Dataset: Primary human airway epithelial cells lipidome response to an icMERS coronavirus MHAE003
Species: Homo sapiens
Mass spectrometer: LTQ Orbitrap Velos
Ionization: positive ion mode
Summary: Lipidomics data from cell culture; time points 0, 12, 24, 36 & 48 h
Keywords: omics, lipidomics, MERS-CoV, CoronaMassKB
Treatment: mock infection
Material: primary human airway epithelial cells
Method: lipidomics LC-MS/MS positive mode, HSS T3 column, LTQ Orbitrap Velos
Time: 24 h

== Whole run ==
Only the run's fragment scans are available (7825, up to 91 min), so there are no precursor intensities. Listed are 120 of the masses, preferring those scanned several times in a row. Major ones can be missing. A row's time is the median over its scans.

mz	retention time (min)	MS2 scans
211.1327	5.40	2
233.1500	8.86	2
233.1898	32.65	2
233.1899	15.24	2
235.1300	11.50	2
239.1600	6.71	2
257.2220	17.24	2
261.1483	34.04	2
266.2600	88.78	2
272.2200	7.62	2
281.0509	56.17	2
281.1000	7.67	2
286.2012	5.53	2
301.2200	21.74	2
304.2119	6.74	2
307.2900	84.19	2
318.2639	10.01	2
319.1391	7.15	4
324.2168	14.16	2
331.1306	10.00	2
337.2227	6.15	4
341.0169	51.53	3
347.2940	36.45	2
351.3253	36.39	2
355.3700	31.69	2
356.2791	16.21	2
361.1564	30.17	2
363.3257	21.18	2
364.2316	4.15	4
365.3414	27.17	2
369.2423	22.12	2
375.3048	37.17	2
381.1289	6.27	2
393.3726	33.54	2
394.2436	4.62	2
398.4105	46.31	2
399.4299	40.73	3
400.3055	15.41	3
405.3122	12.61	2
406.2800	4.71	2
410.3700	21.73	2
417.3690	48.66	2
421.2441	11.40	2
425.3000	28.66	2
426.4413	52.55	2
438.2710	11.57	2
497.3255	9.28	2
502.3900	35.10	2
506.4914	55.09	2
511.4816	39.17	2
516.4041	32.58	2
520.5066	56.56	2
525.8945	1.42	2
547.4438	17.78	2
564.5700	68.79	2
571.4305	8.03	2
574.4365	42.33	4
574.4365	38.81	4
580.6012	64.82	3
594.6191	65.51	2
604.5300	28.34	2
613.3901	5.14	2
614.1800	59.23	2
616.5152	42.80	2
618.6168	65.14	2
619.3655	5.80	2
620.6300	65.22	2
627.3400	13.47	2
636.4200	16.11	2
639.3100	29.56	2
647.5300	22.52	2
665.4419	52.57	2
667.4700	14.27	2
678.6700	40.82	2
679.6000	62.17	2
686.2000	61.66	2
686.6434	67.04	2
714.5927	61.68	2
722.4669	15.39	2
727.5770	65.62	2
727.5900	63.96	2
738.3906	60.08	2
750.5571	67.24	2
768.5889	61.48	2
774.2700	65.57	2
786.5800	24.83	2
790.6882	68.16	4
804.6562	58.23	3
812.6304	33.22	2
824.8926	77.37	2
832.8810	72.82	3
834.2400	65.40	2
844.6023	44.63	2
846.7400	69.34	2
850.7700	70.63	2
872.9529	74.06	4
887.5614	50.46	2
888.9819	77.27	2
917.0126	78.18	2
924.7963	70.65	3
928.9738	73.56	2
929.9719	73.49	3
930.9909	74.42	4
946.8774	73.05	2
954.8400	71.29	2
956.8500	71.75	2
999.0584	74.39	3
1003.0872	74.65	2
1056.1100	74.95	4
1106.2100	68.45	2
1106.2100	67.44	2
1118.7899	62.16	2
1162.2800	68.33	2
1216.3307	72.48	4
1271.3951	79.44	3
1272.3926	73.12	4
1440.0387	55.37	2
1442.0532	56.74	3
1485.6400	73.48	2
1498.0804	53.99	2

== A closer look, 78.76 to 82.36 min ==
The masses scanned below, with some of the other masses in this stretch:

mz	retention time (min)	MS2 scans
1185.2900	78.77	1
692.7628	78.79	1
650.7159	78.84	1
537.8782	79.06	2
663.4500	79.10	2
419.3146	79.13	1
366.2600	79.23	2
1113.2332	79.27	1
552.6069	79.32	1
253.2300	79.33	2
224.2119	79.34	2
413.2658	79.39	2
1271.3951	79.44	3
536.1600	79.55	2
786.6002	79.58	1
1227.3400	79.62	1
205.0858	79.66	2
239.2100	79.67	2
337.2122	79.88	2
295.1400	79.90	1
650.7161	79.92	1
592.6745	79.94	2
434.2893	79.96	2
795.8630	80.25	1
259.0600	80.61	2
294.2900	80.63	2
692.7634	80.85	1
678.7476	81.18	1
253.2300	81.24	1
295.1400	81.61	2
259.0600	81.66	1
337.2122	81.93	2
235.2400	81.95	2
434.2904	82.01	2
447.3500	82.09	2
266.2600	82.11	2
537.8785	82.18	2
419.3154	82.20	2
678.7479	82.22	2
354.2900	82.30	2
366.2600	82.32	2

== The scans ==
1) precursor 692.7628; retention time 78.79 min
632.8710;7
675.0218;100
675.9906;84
Reads as inorganic or metal-containing ion. A better scan would help confirm this. (p = 0.72)

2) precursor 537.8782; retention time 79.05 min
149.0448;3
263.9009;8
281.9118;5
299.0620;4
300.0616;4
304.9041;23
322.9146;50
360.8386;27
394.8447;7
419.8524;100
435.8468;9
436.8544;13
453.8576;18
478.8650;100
Reads as inorganic or metal-containing ion. (p = 0.80)

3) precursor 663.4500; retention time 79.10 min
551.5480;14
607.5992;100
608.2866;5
Ion formula C42H64O4P+; adduct and structure open. A better scan would help confirm this. Much of the strong signal is not assigned to this ion.

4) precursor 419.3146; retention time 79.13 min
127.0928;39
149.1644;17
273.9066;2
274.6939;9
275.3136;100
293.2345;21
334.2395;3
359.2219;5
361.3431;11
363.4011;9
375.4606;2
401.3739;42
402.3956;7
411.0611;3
Tentative composition C26H43O4+. A better scan would help confirm this. Much of the strong signal is not assigned to this ion.

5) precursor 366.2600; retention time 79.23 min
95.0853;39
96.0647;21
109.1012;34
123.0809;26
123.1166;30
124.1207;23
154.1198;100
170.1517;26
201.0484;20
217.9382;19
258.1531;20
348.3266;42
Low-mass fragments fit 123.1166 C9H15+, 123.0809 C8H11O+, 109.1012 C8H13+, 95.0853 C7H11+.

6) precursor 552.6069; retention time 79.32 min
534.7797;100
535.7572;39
Tentative composition C37H78NO+.

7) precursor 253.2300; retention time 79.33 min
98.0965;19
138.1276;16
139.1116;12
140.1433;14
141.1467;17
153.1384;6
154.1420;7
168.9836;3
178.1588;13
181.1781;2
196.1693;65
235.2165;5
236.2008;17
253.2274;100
Unassigned.

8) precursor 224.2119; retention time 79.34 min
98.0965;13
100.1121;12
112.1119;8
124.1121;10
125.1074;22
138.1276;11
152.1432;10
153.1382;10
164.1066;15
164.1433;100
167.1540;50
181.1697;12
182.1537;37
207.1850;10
C13H26N3+; most likely C13H25N3 as [M+H]+. No structure assigned. (p = 0.87).
Peak assignments: m/z 207.1850 C13H23N2+ (NH3 lost); m/z 181.1697 C11H21N2+ (C2H5N lost); m/z 167.1540 C10H19N2+ (C3H7N lost); m/z 164.1433 C11H18N+ (C2H8N2 lost); m/z 153.1382 C9H17N2+ (C4H9N lost); m/z 152.1432 C10H18N+ (C3H8N2 lost); m/z 138.1276 C9H16N+ (C4H10N2 lost); m/z 125.1074 C7H13N2+ (C6H13N lost); m/z 124.1121 C8H14N+ (C5H12N2 lost); m/z 112.1119 C7H14N+ (C6H12N2 lost); m/z 100.1121 C6H14N+ (C7H12N2 lost); m/z 98.0965 C6H12N+ (C7H14N2 lost)
Chance of each structure for C13H25N3 [M+H]+: CC(C)C1N2CC3(C)CN1CC(C)(C2)C3N 0.11; not listed 0.89

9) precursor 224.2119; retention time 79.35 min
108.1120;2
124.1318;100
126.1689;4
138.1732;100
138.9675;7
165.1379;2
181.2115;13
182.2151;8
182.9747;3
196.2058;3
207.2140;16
Ion formula C13H26N3+; adduct and structure open. A better scan would help confirm this. Much of the strong signal is not assigned to this ion.

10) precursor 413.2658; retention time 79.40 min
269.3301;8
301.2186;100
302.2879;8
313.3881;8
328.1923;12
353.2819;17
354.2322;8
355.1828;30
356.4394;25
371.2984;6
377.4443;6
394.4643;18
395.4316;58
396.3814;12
Tentative composition C24H38NaO4+.

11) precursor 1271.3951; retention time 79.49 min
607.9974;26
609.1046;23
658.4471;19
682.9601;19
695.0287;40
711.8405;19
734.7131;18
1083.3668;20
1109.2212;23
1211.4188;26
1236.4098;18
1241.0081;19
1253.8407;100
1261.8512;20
Tentative composition C58H72NaO30+.

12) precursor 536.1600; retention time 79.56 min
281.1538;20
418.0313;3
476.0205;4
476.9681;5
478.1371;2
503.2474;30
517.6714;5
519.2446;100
Reads as siloxane background ion. A better scan would help confirm this. (p = 0.93)

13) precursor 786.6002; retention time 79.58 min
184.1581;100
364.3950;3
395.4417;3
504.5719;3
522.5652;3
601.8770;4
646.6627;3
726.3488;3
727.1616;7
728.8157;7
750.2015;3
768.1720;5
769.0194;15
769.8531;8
Tentative composition C44H85NO8P+. A better scan would help confirm this.

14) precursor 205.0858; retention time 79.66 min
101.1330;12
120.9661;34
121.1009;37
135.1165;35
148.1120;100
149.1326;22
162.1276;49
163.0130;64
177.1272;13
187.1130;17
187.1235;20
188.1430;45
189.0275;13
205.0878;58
No annotation.

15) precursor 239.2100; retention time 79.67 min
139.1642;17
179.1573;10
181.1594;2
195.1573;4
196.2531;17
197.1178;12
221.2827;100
Ion formula C14H27N2O+; adduct and structure open. A better scan would help confirm this. Much of the strong signal is not assigned to this ion.

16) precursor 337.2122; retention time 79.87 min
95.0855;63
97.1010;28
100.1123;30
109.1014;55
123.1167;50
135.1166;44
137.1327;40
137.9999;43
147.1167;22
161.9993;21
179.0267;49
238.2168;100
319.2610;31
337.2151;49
Low-mass fragments fit 147.1167 C11H15+, 137.1327 C10H17+, 135.1166 C10H15+, 123.1167 C9H15+, 109.1014 C8H13+, 100.1123 C6H14N+, 97.1010 C7H13+, 95.0855 C7H11+.

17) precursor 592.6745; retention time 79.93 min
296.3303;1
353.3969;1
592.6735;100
Tentative composition C41H86N+.

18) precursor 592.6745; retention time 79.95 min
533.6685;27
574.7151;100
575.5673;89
Tentative composition C41H86N+.

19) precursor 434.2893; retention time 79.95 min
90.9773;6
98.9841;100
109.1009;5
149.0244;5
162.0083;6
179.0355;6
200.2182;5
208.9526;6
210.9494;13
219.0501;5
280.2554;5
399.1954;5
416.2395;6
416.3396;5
Tentative composition C25H40NO5+. A better scan would help confirm this. Much of the strong signal is not assigned to this ion.

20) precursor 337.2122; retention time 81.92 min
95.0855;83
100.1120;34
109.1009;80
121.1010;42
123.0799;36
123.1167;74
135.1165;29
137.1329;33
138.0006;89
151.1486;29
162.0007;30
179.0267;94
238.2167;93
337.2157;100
Low-mass fragments fit 151.1486 C11H19+, 137.1329 C10H17+, 135.1165 C10H15+, 123.1167 C9H15+, 121.1010 C9H13+, 109.1009 C8H13+, 100.1120 C6H14N+, 95.0855 C7H11+.

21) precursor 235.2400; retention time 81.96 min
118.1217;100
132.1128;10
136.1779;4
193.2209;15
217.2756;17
Possibly a dimer of the ion at 118.1217.

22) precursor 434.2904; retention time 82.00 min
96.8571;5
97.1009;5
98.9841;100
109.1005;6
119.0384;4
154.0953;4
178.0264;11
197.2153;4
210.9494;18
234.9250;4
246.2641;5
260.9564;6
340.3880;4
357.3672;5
Low-mass fragments fit 109.1005 C8H13+, 97.1009 C7H13+.

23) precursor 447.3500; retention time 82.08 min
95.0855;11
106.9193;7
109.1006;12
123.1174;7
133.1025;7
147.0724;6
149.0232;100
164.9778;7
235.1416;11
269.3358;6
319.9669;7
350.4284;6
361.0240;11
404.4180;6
Low-mass fragments fit 123.1174 C9H15+, 109.1006 C8H13+, 95.0855 C7H11+.

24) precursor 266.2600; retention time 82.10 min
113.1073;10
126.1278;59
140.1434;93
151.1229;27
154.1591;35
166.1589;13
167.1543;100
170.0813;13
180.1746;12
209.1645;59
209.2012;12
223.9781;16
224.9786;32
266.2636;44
Low-mass fragments fit 167.1543 C10H19N2+, 166.1589 C11H20N+, 154.1591 C10H20N+, 151.1229 C9H15N2+, 140.1434 C9H18N+, 126.1278 C8H16N+, 113.1073 C6H13N2+.

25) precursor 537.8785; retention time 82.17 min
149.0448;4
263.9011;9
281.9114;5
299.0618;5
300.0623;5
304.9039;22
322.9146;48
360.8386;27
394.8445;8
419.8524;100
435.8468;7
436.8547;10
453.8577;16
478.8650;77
Reads as inorganic or metal-containing ion. (p = 0.80)

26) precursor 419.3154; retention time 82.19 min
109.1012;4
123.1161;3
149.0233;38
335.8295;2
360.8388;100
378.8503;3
C26H43O4+; most likely C26H42O4 as [M+H]+. No structure assigned. Much of the strong signal is not assigned to this ion.

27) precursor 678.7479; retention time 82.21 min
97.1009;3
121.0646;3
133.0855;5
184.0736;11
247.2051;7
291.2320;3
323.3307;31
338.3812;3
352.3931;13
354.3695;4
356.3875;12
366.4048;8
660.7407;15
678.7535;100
Neutral losses: H2O to 660.7407. Low-mass fragments fit 97.1009 C7H13+.

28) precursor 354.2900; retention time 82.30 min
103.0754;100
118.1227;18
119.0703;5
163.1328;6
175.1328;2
Low-mass fragments fit 118.1227 C6H16NO+.

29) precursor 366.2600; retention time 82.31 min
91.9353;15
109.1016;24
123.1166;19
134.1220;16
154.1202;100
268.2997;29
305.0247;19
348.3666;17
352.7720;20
Low-mass fragments fit 123.1166 C9H15+, 109.1016 C8H13+.

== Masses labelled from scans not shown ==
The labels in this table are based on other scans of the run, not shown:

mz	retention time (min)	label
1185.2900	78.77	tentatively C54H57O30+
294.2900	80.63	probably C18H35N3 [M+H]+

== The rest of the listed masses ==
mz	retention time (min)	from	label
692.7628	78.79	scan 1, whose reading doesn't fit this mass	unlabelled
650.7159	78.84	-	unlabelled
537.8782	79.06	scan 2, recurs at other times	probably an inorganic or metal-containing ion (perhaps background, or a peak's tail)
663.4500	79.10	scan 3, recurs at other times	probably C42H64O4P+ (the spectrum may be mixed) (perhaps background, or a peak's tail)
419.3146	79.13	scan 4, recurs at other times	tentatively C26H43O4+ (the spectrum may be mixed) (perhaps background, or a peak's tail)
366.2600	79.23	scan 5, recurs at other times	unlabelled (perhaps background, or a peak's tail)
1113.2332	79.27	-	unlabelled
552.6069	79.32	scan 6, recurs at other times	tentatively C37H78NO+ (perhaps background, or a peak's tail)
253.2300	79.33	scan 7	unlabelled
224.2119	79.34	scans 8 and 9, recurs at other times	probably C13H25N3 [M+H]+ (perhaps background, or a peak's tail)
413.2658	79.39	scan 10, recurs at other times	tentatively C24H38NaO4+ (perhaps background, or a peak's tail)
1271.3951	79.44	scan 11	tentatively C58H72NaO30+
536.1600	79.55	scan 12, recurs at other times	probably a siloxane background ion (perhaps background, or a peak's tail)
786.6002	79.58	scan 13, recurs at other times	tentatively C44H85NO8P+ (perhaps background, or a peak's tail)
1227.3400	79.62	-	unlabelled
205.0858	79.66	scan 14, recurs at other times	unlabelled (perhaps background, or a peak's tail)
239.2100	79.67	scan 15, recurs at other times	probably C14H27N2O+ (the spectrum may be mixed) (perhaps background, or a peak's tail)
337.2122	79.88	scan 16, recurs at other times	unlabelled (perhaps background, or a peak's tail)
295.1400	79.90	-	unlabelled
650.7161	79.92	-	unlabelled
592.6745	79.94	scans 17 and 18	tentatively C41H86N+
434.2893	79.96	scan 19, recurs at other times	tentatively C25H40NO5+ (the spectrum may be mixed) (perhaps background, or a peak's tail)
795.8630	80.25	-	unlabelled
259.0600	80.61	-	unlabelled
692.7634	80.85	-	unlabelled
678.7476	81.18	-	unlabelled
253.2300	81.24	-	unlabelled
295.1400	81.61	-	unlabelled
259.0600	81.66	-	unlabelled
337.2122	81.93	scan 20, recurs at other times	unlabelled (perhaps background, or a peak's tail)
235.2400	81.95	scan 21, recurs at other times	unlabelled (perhaps background, or a peak's tail)
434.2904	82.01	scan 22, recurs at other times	unlabelled (perhaps background, or a peak's tail)
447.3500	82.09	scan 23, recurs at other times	unlabelled (perhaps background, or a peak's tail)
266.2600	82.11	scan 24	unlabelled
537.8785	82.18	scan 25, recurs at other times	probably an inorganic or metal-containing ion (perhaps background, or a peak's tail)
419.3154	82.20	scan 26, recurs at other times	probably C26H42O4 [M+H]+ (the spectrum may be mixed) (perhaps background, or a peak's tail)
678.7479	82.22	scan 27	unlabelled
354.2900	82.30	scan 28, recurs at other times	unlabelled (perhaps background, or a peak's tail)
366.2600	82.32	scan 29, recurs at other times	unlabelled (perhaps background, or a peak's tail)